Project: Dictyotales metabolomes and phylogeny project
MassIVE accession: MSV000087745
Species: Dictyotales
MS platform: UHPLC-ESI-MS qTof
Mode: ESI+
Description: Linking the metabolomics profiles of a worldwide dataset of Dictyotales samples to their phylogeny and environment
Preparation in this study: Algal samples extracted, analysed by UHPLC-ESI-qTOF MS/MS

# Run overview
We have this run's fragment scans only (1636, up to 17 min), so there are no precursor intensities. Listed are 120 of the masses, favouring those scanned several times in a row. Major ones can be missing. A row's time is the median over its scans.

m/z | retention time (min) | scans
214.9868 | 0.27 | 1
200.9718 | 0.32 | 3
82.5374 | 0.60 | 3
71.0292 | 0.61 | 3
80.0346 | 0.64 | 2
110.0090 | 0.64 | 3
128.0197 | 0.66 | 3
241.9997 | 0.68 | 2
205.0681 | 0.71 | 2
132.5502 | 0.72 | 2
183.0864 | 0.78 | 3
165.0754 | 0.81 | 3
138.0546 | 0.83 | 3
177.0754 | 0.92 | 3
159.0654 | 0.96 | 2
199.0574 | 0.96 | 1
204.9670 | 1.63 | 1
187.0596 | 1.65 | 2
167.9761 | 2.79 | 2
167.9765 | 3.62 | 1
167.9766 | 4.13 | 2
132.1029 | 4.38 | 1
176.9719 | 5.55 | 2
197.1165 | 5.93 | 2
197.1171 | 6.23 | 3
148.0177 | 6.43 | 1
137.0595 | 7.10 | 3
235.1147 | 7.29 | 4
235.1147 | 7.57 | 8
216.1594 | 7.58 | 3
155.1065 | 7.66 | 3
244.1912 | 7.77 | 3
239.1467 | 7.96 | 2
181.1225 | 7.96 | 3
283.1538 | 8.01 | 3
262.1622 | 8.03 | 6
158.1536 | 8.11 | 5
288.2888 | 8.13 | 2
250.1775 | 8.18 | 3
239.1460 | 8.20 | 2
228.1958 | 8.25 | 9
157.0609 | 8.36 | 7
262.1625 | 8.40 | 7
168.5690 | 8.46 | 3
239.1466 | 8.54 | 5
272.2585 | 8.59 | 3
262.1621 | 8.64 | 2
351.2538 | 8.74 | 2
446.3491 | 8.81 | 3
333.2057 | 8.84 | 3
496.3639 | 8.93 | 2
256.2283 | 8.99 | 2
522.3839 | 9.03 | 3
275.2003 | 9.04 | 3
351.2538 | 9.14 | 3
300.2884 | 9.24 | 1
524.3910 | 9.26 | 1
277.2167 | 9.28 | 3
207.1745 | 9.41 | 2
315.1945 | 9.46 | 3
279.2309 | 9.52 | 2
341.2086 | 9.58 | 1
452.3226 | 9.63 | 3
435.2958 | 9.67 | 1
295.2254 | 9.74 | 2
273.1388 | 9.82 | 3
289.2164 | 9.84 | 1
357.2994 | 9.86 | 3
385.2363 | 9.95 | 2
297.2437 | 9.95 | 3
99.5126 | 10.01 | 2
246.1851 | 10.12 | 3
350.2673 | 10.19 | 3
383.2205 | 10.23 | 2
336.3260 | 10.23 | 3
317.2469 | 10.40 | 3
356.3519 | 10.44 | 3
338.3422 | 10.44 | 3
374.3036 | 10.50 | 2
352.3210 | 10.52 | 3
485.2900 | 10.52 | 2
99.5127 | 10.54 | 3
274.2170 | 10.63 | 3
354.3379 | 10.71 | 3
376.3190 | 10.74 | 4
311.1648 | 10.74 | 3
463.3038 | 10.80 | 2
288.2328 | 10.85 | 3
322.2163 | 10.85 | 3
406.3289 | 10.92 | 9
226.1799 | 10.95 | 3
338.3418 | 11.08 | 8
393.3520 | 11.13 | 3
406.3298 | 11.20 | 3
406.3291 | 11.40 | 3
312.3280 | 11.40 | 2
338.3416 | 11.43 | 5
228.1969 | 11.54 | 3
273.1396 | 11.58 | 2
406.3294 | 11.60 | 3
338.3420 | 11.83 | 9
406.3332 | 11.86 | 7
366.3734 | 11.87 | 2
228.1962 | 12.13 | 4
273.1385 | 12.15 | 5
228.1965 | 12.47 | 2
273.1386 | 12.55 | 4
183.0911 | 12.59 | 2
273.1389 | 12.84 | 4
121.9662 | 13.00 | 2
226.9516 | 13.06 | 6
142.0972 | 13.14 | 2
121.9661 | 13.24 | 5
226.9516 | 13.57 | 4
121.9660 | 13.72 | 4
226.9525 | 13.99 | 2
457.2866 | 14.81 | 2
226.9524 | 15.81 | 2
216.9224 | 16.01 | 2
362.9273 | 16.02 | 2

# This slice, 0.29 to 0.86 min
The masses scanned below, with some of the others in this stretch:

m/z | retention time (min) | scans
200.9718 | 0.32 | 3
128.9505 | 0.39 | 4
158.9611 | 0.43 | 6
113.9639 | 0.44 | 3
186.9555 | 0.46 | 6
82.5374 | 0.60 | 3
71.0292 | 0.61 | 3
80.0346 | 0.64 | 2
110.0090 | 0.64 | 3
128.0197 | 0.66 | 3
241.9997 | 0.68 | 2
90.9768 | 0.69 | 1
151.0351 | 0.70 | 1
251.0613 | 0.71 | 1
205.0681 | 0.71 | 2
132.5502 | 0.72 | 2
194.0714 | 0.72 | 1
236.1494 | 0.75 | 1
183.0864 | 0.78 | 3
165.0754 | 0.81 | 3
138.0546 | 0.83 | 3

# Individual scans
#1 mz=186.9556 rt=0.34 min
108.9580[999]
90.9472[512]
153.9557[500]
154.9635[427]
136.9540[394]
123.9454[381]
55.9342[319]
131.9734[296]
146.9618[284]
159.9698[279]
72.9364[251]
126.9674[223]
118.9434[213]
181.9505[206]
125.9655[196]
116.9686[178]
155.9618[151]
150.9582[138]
Likely inorganic or metal-containing ion. Estimated probability 0.80.

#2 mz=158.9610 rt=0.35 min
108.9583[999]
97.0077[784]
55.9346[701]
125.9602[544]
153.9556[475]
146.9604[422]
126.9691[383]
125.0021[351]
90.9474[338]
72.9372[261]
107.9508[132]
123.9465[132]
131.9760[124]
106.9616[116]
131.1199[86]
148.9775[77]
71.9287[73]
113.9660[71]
Likely inorganic or metal-containing ion. Estimated probability 0.80.

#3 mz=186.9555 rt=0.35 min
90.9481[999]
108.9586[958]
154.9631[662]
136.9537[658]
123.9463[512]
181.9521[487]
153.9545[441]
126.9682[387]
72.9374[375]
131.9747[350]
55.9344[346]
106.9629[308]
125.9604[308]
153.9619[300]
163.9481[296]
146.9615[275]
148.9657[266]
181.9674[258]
Likely inorganic or metal-containing ion. Estimated probability 0.65.

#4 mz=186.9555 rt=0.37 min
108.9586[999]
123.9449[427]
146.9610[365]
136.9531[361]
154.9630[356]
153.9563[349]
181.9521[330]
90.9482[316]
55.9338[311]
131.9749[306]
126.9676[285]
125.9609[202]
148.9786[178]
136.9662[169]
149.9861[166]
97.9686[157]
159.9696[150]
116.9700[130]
Likely inorganic or metal-containing ion. Estimated probability 0.80.

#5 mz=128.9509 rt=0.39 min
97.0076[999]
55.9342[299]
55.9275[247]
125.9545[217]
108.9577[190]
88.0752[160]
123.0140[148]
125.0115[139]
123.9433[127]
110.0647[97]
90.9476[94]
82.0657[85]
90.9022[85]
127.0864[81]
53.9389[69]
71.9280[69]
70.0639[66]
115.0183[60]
Ion formula probably C2H3Cl2O2+. A better scan would help confirm this. Much of the strong signal is not assigned to this ion.

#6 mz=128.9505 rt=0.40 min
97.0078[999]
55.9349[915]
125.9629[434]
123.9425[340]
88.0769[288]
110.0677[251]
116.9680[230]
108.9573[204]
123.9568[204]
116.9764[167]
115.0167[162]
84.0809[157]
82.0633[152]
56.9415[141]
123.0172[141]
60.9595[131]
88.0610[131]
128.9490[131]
No confident match or formula.

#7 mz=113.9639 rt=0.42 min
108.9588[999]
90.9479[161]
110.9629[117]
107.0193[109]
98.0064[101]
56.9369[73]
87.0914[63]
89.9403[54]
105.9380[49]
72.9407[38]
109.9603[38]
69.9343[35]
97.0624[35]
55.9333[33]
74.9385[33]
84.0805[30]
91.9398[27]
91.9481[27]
Likely inorganic or metal-containing ion. Estimated probability 0.80.

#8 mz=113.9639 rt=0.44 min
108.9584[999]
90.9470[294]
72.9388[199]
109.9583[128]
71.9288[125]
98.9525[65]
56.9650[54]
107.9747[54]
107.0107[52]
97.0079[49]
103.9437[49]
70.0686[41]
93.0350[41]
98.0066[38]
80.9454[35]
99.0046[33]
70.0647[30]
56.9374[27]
Likely inorganic or metal-containing ion. Estimated probability 0.80.

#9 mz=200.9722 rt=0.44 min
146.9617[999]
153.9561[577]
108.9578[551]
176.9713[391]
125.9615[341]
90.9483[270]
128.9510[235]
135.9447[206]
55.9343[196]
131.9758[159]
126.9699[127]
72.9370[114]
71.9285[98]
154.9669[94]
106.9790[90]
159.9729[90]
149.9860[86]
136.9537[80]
Likely inorganic or metal-containing ion. Estimated probability 0.80.

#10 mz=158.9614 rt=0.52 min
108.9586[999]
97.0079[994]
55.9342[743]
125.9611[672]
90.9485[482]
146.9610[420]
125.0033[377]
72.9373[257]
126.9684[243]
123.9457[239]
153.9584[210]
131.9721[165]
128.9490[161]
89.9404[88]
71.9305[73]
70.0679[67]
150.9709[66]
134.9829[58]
Likely salt cluster ion. Estimated probability 0.80.

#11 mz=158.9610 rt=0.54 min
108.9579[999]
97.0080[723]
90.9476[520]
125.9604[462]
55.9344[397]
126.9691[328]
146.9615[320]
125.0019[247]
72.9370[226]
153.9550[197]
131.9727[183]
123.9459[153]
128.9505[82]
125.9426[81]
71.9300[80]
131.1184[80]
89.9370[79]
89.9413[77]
Likely inorganic or metal-containing ion. Estimated probability 0.80.

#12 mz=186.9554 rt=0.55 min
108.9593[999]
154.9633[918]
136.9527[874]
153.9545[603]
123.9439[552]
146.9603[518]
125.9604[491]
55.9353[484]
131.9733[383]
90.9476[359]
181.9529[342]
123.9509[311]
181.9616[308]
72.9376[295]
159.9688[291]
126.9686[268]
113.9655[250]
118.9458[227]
Likely inorganic or metal-containing ion. Estimated probability 0.80.

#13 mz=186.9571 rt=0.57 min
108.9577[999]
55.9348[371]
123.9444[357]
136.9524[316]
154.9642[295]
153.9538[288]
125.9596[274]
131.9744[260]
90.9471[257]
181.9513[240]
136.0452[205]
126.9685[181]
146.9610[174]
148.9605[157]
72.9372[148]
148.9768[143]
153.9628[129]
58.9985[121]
Likely inorganic or metal-containing ion. Estimated probability 0.80.

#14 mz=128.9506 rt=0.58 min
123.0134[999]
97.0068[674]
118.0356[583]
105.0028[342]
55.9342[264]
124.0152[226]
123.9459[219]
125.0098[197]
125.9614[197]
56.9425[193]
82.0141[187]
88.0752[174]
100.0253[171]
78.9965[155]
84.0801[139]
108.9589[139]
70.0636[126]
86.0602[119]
No annotation.

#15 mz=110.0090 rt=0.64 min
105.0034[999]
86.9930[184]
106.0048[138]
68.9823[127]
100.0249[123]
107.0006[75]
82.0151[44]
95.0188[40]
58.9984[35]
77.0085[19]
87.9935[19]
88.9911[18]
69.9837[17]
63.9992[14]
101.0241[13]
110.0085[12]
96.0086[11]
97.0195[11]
Probably not a sample metabolite as such: magnesium adduct ion, MgC3H4NO2+. Estimated probability 0.97.

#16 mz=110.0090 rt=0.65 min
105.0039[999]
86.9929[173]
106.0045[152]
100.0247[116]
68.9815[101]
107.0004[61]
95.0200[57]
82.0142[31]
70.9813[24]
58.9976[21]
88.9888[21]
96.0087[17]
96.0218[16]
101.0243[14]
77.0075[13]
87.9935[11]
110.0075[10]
Probably not a sample metabolite as such: magnesium adduct ion, MgC3H4NO2+. Estimated probability 0.96.

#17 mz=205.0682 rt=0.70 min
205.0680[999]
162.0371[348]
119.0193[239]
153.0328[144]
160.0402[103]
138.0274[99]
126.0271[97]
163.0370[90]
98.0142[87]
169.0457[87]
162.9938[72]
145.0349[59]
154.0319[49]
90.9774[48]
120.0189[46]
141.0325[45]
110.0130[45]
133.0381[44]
Ion formula probably C6H14NaO6+. A better scan would help confirm this.

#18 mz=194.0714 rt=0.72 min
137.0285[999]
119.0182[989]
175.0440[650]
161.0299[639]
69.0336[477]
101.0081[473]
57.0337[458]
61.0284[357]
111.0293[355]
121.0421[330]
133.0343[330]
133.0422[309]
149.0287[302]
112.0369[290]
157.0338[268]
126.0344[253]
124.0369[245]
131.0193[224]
No confident match or formula.

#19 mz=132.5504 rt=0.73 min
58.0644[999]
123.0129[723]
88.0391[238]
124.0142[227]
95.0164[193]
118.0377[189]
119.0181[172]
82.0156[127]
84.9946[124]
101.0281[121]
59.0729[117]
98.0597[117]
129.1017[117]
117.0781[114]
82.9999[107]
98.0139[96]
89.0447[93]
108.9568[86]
No annotation.

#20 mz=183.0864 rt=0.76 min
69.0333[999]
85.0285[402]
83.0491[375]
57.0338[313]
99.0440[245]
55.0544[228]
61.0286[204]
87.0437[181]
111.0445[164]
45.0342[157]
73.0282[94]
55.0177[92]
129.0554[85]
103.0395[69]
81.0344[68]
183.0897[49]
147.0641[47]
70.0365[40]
[M+H]+ of C6H14O6. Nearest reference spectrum Mannitol, OCC(O)C(O)C(O)C(O)CO; the fit is partial, so an isomer is as likely.
Peak assignments: m/z 129.0554 C6H9O3+ loss of 3 H2O | m/z 111.0445 C6H7O2+ | m/z 103.0395 C4H7O3+ | m/z 99.0440 C5H7O2+ | m/z 87.0437 C4H7O2+ | m/z 85.0285 C4H5O2+ | m/z 83.0491 C5H7O+ | m/z 81.0344 C5H5O+ | m/z 73.0282 C3H5O2+ | m/z 69.0333 C4H5O+ | m/z 61.0286 C2H5O2+ loss of C4H10O4 | m/z 57.0338 C3H5O+ | m/z 55.0544 C4H7+ | m/z 55.0177 C3H3O+

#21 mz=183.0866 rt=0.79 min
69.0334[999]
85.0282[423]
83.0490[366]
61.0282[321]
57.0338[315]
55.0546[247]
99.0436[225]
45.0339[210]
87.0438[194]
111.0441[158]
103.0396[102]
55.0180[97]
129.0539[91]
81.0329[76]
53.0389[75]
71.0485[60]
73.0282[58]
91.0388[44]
[M+H]+ of C6H14O6. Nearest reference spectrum Mannitol, OCC(O)C(O)C(O)C(O)CO; the fit is partial, so an isomer is as likely. Belongs to Organooxygen compounds.
Peak assignments: m/z 129.0539 C6H9O3+ loss of 3 H2O | m/z 111.0441 C6H7O2+ | m/z 103.0396 C4H7O3+ | m/z 99.0436 C5H7O2+ | m/z 91.0388 C3H7O3+ loss of C3H8O3 | m/z 87.0438 C4H7O2+ | m/z 85.0282 C4H5O2+ | m/z 83.0490 C5H7O+ | m/z 81.0329 C5H5O+ | m/z 73.0282 C3H5O2+ | m/z 71.0485 C4H7O+ | m/z 69.0334 C4H5O+ | m/z 61.0282 C2H5O2+ loss of C4H10O4 | m/z 57.0338 C3H5O+ | m/z 55.0546 C4H7+ | m/z 55.0180 C3H3O+ | m/z 53.0389 C4H5+

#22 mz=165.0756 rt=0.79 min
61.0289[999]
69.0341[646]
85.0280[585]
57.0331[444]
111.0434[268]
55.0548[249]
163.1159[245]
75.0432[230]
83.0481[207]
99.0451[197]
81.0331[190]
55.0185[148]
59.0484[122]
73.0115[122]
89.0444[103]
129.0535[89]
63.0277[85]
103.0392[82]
Likely formula C6H12O5 ([M+H]+, ion C6H13O5+). Estimated probability 0.78.
Peak assignments: m/z 111.0434 C6H7O2+ loss of 3 H2O | m/z 103.0392 C4H7O3+ loss of C2H6O2 | m/z 85.0280 C4H5O2+ | m/z 81.0331 C5H5O+ | m/z 75.0432 C3H7O2+ loss of C3H6O3 | m/z 69.0341 C4H5O+ | m/z 61.0289 C2H5O2+ loss of C4H8O3 | m/z 59.0484 C3H7O+ loss of C3H6O4 | m/z 57.0331 C3H5O+ loss of C3H8O4 | m/z 55.0548 C4H7+ loss of C2H6O5 | m/z 55.0185 C3H3O+

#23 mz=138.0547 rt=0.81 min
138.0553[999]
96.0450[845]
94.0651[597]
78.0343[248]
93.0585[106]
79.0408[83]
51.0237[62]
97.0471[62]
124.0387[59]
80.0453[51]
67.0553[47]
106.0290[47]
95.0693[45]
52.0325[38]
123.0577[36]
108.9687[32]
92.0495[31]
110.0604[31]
Tentative: Homarine (C7H7NO2, [M+H]+), C[n+]1ccccc1C(=O)[O-], or a close isomer.
Peak assignments: m/z 138.0553 C7H8NO2+ precursor | m/z 124.0387 C6H6NO2+ loss of CH2 | m/z 110.0604 C6H8NO+ loss of CO | m/z 96.0450 C5H6NO+ loss of C2H2O | m/z 94.0651 C6H8N+ loss of CO2 | m/z 78.0343 C5H4N+ loss of C2H4O2

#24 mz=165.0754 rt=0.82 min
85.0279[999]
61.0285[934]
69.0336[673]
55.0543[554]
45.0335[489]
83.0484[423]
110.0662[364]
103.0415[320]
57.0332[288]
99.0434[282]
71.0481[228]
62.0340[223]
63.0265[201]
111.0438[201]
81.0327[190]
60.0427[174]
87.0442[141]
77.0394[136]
The ion is C6H13O5+. Estimated probability 1.00.
Peak assignments: m/z 111.0438 C6H7O2+ loss of 3 H2O | m/z 99.0434 C5H7O2+ | m/z 87.0442 C4H7O2+ loss of C2H6O3 | m/z 85.0279 C4H5O2+ | m/z 83.0484 C5H7O+ | m/z 81.0327 C5H5O+ | m/z 69.0336 C4H5O+ | m/z 61.0285 C2H5O2+ loss of C4H8O3 | m/z 57.0332 C3H5O+ loss of C3H8O4 | m/z 55.0543 C4H7+ loss of C2H6O5 | m/z 45.0335 C2H5O+ loss of C4H8O4
Possible structures for C6H12O5 [M+H]+ (probability): Desoxy-inosit, OC1CC(O)C(O)C(O)C1O, p=0.08 | 5-(hydroxymethyl)oxane-2,3,4-triol, OCC1COC(O)C(O)C1O, p=0.07 | Rhamnofuranose, CC(O)C1OC(O)C(O)C1O, p=0.06 | COC1OCC(O)C(O)C1O, p=0.06 | other, p=0.73

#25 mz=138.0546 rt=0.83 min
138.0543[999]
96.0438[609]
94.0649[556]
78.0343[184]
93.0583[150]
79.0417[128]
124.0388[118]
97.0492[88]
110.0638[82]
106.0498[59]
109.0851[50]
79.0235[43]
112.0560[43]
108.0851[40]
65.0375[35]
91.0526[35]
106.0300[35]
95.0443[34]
The ion is C7H8NO2+. Estimated probability 1.00. Class: Pyridines and derivatives.
Peak assignments: m/z 138.0543 C7H8NO2+ precursor | m/z 124.0388 C6H6NO2+ loss of CH2 | m/z 96.0438 C5H6NO+ loss of C2H2O | m/z 94.0649 C6H8N+ loss of CO2 | m/z 93.0583 C6H7N+• | m/z 79.0417 C5H5N+• | m/z 78.0343 C5H4N+ loss of C2H4O2

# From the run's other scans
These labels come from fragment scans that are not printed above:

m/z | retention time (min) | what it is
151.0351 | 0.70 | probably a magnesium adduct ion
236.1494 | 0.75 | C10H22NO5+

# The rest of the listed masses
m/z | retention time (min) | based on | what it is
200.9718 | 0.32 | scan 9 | probably an inorganic or metal-containing ion
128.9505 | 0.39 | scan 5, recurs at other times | tentatively C2H3Cl2O2+ (the spectrum may be mixed) (perhaps background, or a peak's tail)
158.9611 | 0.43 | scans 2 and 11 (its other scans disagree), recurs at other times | probably an inorganic or metal-containing ion (perhaps background, or a peak's tail)
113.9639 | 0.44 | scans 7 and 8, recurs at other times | probably an inorganic or metal-containing ion (perhaps background, or a peak's tail)
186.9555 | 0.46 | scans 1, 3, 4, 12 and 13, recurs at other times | probably an inorganic or metal-containing ion (perhaps background, or a peak's tail)
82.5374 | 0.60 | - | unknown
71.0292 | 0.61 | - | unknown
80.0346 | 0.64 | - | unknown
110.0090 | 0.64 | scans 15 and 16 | probably a magnesium adduct ion
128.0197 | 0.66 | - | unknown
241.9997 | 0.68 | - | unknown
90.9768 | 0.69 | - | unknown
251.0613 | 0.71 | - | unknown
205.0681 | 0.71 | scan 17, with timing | probably [M+Na]+ of the molecule that gives 183.0864 (tentatively Mannitol or an isomer)
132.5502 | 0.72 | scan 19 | unknown
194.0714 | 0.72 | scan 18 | unknown
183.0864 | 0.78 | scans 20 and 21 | tentatively Mannitol or an isomer, C6H14O6 [M+H]+
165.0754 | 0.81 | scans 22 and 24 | probably C6H12O5 [M+H]+
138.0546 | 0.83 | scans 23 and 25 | tentatively Homarine or an isomer, C7H7NO2 [M+H]+

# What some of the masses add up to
- At 0.78 min, 2 masses probably come from one molecule, tentatively Mannitol or an isomer (C6H14O6): 183.0864 [M+H]+ and 205.0681 [M+Na]+.